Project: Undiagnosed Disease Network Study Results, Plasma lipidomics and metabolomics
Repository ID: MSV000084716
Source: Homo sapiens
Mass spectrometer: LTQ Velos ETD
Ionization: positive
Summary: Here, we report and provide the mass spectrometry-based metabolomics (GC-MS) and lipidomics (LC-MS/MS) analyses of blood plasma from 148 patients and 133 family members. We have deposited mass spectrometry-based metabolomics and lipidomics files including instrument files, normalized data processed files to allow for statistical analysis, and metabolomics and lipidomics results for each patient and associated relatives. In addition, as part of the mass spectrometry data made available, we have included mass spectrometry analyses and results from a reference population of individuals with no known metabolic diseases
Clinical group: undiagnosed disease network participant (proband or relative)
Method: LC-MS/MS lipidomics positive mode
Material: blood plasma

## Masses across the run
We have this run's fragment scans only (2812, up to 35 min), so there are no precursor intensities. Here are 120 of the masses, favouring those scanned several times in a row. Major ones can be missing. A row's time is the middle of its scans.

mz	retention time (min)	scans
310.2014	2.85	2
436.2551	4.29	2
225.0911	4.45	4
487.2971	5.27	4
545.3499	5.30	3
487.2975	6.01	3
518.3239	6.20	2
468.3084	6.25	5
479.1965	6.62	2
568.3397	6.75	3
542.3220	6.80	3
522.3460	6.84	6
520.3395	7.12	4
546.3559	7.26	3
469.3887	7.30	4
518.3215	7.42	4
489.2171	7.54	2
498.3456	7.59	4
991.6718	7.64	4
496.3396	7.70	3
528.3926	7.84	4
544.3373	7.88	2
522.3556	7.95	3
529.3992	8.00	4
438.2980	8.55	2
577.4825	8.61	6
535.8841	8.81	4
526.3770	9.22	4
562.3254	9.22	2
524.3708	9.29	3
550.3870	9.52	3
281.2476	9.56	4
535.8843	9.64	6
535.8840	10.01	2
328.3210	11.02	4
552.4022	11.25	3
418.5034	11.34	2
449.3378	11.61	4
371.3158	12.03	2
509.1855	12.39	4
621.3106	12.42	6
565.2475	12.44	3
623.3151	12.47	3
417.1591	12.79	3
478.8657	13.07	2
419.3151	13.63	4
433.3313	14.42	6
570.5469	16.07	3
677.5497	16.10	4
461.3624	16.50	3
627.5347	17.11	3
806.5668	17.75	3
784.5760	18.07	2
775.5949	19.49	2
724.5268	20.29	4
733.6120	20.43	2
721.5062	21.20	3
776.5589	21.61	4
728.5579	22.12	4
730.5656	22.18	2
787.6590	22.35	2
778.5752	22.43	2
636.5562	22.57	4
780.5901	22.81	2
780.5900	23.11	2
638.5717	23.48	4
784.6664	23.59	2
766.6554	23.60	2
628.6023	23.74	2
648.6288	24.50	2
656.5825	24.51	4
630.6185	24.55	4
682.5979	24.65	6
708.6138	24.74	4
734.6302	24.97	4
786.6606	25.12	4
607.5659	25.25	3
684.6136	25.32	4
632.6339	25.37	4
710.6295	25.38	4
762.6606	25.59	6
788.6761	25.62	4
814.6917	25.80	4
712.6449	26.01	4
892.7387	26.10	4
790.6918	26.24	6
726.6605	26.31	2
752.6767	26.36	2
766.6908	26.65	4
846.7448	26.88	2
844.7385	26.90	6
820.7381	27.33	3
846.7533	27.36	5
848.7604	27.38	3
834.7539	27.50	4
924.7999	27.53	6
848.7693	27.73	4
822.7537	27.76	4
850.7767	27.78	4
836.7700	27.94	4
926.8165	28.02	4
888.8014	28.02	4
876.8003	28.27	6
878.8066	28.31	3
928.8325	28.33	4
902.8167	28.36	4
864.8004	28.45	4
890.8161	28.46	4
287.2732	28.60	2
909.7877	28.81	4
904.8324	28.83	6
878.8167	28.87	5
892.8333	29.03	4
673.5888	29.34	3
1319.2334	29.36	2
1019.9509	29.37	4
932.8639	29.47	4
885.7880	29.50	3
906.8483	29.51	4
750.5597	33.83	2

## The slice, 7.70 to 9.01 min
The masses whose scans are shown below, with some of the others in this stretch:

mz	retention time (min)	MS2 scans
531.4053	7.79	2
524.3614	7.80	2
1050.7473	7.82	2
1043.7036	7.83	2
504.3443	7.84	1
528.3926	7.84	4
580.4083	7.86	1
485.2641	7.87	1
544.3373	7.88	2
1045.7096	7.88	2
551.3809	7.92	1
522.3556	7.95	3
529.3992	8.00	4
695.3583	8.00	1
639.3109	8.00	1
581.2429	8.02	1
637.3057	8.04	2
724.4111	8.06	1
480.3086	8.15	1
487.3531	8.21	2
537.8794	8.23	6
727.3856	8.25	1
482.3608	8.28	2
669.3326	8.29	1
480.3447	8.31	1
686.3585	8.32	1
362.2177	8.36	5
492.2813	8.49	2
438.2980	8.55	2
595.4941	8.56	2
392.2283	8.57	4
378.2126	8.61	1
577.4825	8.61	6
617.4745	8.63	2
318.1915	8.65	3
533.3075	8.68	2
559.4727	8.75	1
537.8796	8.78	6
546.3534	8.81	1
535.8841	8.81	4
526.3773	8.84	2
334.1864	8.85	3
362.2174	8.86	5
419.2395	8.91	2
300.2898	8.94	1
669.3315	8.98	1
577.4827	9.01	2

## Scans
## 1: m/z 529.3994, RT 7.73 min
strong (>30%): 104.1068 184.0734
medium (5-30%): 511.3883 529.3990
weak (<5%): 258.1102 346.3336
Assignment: Neutral losses: H2O to 511.3883. Fragments with one fitting formula: 104.1068 C5H14NO+. Often a marker: 104.1068 (choline); isomers are possible. Tentative formulas, best first: C25H58N2O7P+ 0.16. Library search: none.

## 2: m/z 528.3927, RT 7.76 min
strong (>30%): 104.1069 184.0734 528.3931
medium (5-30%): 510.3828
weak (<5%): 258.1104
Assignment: Neutral losses: H2O to 510.3828. Fragments with one fitting formula: 104.1069 C5H14NO+. Often a marker: 104.1069 (choline); isomers are possible. Tentative formulas, best first: C28H55N3O4P+ 0.11. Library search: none.

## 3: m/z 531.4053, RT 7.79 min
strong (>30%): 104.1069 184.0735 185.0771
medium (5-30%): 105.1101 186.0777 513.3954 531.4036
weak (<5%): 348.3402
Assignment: Neutral losses: H2O to 513.3954. Fragments with one fitting formula: 104.1069 C5H14NO+. Often a marker: 104.1069 (choline); isomers are possible. No confident formula. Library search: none.

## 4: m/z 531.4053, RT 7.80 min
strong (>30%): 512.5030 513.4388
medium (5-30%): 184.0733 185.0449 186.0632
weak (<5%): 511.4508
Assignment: Ion formula probably C33H55O5+. This scan alone may not settle the call. Some main peaks are unassigned, so the spectrum may be mixed.

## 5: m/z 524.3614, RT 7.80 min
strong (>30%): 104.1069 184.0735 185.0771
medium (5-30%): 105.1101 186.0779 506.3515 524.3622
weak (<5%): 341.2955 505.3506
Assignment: The ion is C26H53NO7P+. What was isolated is the M+2 isotope of that ion. Confidence 0.96.

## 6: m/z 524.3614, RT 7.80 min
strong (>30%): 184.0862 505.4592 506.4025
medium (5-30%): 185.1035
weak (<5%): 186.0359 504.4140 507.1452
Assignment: The ion is C26H53NO7P+. What was isolated is the M+2 isotope of that ion.

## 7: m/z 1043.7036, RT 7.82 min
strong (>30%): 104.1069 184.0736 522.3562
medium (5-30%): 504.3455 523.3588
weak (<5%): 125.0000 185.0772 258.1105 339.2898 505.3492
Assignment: The ion is C52H105N2O14P2+. Confidence 0.99. Likely class: Glycerophospholipids.
Annotated peaks: 104.1069 C5H14NO+ | 184.0736 C5H15NO4P+

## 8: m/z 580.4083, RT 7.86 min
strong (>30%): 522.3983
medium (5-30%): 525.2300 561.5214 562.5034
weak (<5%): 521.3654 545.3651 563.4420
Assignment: Ion formula probably C28H59N3O7P+. This scan alone may not settle the call.

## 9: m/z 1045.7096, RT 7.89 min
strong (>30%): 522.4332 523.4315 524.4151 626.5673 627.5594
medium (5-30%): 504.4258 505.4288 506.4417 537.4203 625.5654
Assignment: Ion formula probably C52H105N2O14P2+. What was isolated is the M+2 isotope of that ion.

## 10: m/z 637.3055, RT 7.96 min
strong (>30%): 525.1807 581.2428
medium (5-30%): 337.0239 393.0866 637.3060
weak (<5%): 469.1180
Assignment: Ion formula probably C33H51O8P2+. This ion alone may not settle the call. Confidence 0.71.
Annotated peaks: 337.0239 C11H15O8P2+ | 393.0866 C15H23O8P2+ | 469.1180 C21H27O8P2+ | 525.1807 C25H35O8P2+ | 581.2428 C29H43O8P2+ | 637.3060 C33H51O8P2+ precursor

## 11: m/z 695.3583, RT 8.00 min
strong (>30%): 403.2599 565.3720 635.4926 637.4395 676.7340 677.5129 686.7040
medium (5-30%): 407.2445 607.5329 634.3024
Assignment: Ion formula probably C35H57N2O8P2+. This ion alone may not settle the call.

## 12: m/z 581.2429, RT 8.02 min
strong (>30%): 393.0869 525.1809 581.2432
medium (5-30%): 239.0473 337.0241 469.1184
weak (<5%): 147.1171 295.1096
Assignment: Neutral losses: C4H8 to 525.1809. Fragments with one fitting formula: 147.1171 C11H15+. No confident formula. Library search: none.

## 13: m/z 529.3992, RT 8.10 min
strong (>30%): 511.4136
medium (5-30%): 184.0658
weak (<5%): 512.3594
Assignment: The ion is C32H53N2O4+. This scan alone may not settle the call. Some main peaks are unassigned, so the spectrum may be mixed.

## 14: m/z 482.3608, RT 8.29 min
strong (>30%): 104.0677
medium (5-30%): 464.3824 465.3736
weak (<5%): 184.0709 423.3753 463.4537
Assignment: The ion is C24H53NO6P+. This scan alone may not settle the call.

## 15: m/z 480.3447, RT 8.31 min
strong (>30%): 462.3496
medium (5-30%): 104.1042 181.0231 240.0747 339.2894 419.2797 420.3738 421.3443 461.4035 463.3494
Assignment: Ion formula probably C24H51NO6P+.

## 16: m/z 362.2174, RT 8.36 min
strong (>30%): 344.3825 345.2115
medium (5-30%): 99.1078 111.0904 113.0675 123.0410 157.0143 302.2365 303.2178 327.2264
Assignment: The ion is C17H32NO7+. This scan alone may not settle the call.

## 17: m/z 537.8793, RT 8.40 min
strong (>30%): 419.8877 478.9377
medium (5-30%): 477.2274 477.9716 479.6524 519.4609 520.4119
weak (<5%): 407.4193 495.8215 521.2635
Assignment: Reads as inorganic or metal-containing ion. This scan alone may not settle the call. Confidence 0.78.

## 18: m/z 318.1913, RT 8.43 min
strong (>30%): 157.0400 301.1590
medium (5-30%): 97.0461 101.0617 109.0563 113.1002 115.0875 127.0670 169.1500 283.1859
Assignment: Ion formula probably C15H28NO6+. This scan alone may not settle the call. Some main peaks are unassigned, so the spectrum may be mixed.

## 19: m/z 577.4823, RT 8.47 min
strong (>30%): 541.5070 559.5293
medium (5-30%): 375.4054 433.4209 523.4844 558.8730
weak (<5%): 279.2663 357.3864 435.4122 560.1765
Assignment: The ion is C36H65O5+. This scan alone may not settle the call. Some main peaks are unassigned, so the spectrum may be mixed.

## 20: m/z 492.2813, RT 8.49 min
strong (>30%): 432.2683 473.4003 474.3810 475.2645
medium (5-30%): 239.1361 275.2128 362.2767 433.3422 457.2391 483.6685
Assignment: Ion formula probably C23H42NO10+. This scan alone may not settle the call.

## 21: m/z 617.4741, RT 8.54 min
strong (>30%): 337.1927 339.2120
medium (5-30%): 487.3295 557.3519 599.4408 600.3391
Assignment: Ion formula probably C36H66NaO6+. This scan alone may not settle the call.

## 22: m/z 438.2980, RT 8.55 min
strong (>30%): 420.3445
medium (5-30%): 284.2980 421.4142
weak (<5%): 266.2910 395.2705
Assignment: The ion is C21H45NO6P+. This scan alone may not settle the call. Some main peaks are unassigned, so the spectrum may be mixed.

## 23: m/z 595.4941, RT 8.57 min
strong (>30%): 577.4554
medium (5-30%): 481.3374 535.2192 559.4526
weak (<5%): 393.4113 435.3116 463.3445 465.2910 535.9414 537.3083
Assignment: Ion formula probably C36H67O6+. This scan alone may not settle the call. Some main peaks are unassigned, so the spectrum may be mixed.

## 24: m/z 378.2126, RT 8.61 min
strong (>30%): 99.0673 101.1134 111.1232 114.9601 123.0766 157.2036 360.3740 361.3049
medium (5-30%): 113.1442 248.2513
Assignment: Ion formula probably C17H32NO8+. This scan alone may not settle the call.

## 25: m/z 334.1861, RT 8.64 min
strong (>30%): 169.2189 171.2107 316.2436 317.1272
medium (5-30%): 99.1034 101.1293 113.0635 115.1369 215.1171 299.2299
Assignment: No confident formula. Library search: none.

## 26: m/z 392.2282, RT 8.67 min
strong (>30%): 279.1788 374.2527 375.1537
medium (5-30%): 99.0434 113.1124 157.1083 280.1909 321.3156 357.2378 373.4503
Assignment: Ion formula probably C18H34NO8+. This scan alone may not settle the call.

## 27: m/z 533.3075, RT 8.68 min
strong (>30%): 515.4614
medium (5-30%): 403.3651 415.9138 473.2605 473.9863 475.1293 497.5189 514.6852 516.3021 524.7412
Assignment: Ion formula probably C28H46NaO8+. This scan alone may not settle the call.

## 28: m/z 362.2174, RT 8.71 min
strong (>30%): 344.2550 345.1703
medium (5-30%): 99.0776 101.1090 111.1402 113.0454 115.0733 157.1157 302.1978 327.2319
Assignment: The ion is C17H32NO7+. This scan alone may not settle the call.

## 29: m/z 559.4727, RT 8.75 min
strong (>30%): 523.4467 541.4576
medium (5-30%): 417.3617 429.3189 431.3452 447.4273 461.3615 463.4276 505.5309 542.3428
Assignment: Ion formula probably C36H63O4+.

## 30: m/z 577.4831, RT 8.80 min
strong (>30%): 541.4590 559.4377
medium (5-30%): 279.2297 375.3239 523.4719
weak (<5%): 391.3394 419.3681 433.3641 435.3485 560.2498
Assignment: The ion is C36H65O5+. This scan alone may not settle the call.

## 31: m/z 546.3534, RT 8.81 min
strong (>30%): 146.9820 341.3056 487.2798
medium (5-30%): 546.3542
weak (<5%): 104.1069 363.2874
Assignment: Probably LPC 18:0, C26H54NO7P, as [M+Na]+. Confidence 0.74.
Annotated peaks: 146.9820 C2H5NaO4P+ | 341.3056 C21H41O3+ | 487.2798 C23H45NaO7P+ | 546.3542 C26H54NNaO7P+ precursor

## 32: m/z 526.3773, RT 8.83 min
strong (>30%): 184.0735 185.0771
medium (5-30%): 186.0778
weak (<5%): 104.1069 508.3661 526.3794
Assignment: The ion is C26H55NO7P+. Confidence 0.96. Likely class: Glycerophospholipids. What was isolated is the M+2 isotope of that ion.

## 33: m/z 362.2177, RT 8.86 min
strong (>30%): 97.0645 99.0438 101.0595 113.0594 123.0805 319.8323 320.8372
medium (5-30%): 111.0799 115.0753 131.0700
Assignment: C17H32NO7+; most likely C17H28O7 as [M+NH4]+. No structure assigned. This scan alone may not settle the call. Confidence 0.75.
Annotated peaks: 97.0645 C6H9O+ | 99.0438 C5H7O2+ | 101.0595 C5H9O2+ | 111.0799 C7H11O+ | 113.0594 C6H9O2+ | 115.0753 C6H11O2+ | 123.0805 C8H11O+ | 131.0700 C6H11O3+

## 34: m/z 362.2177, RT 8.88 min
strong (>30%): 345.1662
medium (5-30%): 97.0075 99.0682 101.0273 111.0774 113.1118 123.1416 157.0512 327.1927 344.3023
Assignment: The ion is C17H32NO7+. This scan alone may not settle the call.

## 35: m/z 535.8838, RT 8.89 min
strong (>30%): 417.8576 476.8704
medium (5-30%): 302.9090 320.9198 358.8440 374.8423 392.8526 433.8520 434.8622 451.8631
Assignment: Reads as inorganic or metal-containing ion. Confidence 0.80.

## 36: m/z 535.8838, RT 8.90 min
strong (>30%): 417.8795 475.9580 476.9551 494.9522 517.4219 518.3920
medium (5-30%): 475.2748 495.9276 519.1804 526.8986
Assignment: Reads as inorganic or metal-containing ion. This scan alone may not settle the call. Confidence 0.78.

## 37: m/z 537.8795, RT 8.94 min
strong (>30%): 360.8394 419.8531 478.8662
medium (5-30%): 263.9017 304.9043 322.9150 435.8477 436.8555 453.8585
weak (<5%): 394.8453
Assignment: Reads as inorganic or metal-containing ion. Confidence 0.80.

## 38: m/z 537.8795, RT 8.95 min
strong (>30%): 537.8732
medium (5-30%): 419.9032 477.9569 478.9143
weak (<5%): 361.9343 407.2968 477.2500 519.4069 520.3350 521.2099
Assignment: Reads as inorganic or metal-containing ion. Confidence 0.65.

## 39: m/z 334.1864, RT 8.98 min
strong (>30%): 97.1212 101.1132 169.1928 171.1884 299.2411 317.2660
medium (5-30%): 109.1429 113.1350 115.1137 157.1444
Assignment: Fragments with one fitting formula: 157.1444 C7H17N4+. No confident formula. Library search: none.

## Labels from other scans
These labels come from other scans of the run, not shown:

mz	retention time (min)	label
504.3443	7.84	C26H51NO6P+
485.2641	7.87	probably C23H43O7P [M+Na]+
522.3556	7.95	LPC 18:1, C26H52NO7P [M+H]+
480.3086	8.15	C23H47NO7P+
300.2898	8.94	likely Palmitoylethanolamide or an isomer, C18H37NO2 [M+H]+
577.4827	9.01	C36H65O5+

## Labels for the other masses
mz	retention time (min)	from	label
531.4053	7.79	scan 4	tentatively C33H55O5+ (the spectrum may be mixed)
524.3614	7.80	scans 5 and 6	perhaps an isotope peak of C26H53NO7P+
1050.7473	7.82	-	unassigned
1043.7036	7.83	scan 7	C52H105N2O14P2+
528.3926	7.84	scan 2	unassigned
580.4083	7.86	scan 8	tentatively C28H59N3O7P+
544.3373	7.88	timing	probably [M+Na]+ of the molecule that gives 522.3556 (LPC 18:1)
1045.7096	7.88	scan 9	perhaps an isotope peak of C52H105N2O14P2+
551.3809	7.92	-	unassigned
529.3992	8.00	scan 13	probably C32H53N2O4+ (the spectrum may be mixed)
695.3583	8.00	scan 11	tentatively C35H57N2O8P2+
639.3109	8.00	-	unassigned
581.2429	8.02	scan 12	unassigned
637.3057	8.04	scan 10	tentatively C33H51O8P2+
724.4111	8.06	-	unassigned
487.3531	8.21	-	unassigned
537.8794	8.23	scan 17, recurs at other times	probably an inorganic or metal-containing ion (perhaps background, or a peak's tail)
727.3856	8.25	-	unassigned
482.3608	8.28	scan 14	probably C24H53NO6P+
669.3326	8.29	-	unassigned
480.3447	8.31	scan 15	tentatively C24H51NO6P+
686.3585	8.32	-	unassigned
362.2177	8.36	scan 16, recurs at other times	probably C17H32NO7+ (perhaps background, or a peak's tail)
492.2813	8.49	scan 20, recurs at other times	tentatively C23H42NO10+ (perhaps background, or a peak's tail)
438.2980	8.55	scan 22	probably C21H45NO6P+ (the spectrum may be mixed)
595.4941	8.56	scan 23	tentatively C36H67O6+ (the spectrum may be mixed)
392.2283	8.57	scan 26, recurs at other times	tentatively C18H34NO8+ (perhaps background, or a peak's tail)
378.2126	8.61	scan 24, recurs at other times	tentatively C17H32NO8+ (perhaps background, or a peak's tail)
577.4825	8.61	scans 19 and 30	probably C36H65O5+ (the spectrum may be mixed)
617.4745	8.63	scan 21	tentatively C36H66NaO6+
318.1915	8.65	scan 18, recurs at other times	tentatively C15H28NO6+ (the spectrum may be mixed) (perhaps background, or a peak's tail)
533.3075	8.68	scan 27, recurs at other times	tentatively C28H46NaO8+ (perhaps background, or a peak's tail)
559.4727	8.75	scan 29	tentatively C36H63O4+
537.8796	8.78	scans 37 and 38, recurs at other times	probably an inorganic or metal-containing ion (perhaps background, or a peak's tail)
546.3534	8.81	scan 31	likely LPC 18:0, C26H54NO7P [M+Na]+
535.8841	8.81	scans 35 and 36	probably an inorganic or metal-containing ion
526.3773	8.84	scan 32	perhaps an isotope peak of C26H55NO7P+
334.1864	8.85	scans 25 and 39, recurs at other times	unassigned (perhaps background, or a peak's tail)
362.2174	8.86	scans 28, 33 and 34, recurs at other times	probably C17H28O7 [M+NH4]+ (perhaps background, or a peak's tail)
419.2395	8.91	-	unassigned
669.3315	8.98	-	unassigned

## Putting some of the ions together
- At 7.95 min, 2 masses probably come from one molecule, LPC 18:1 (C26H52NO7P): 522.3556 [M+H]+ and 544.3373 [M+Na]+.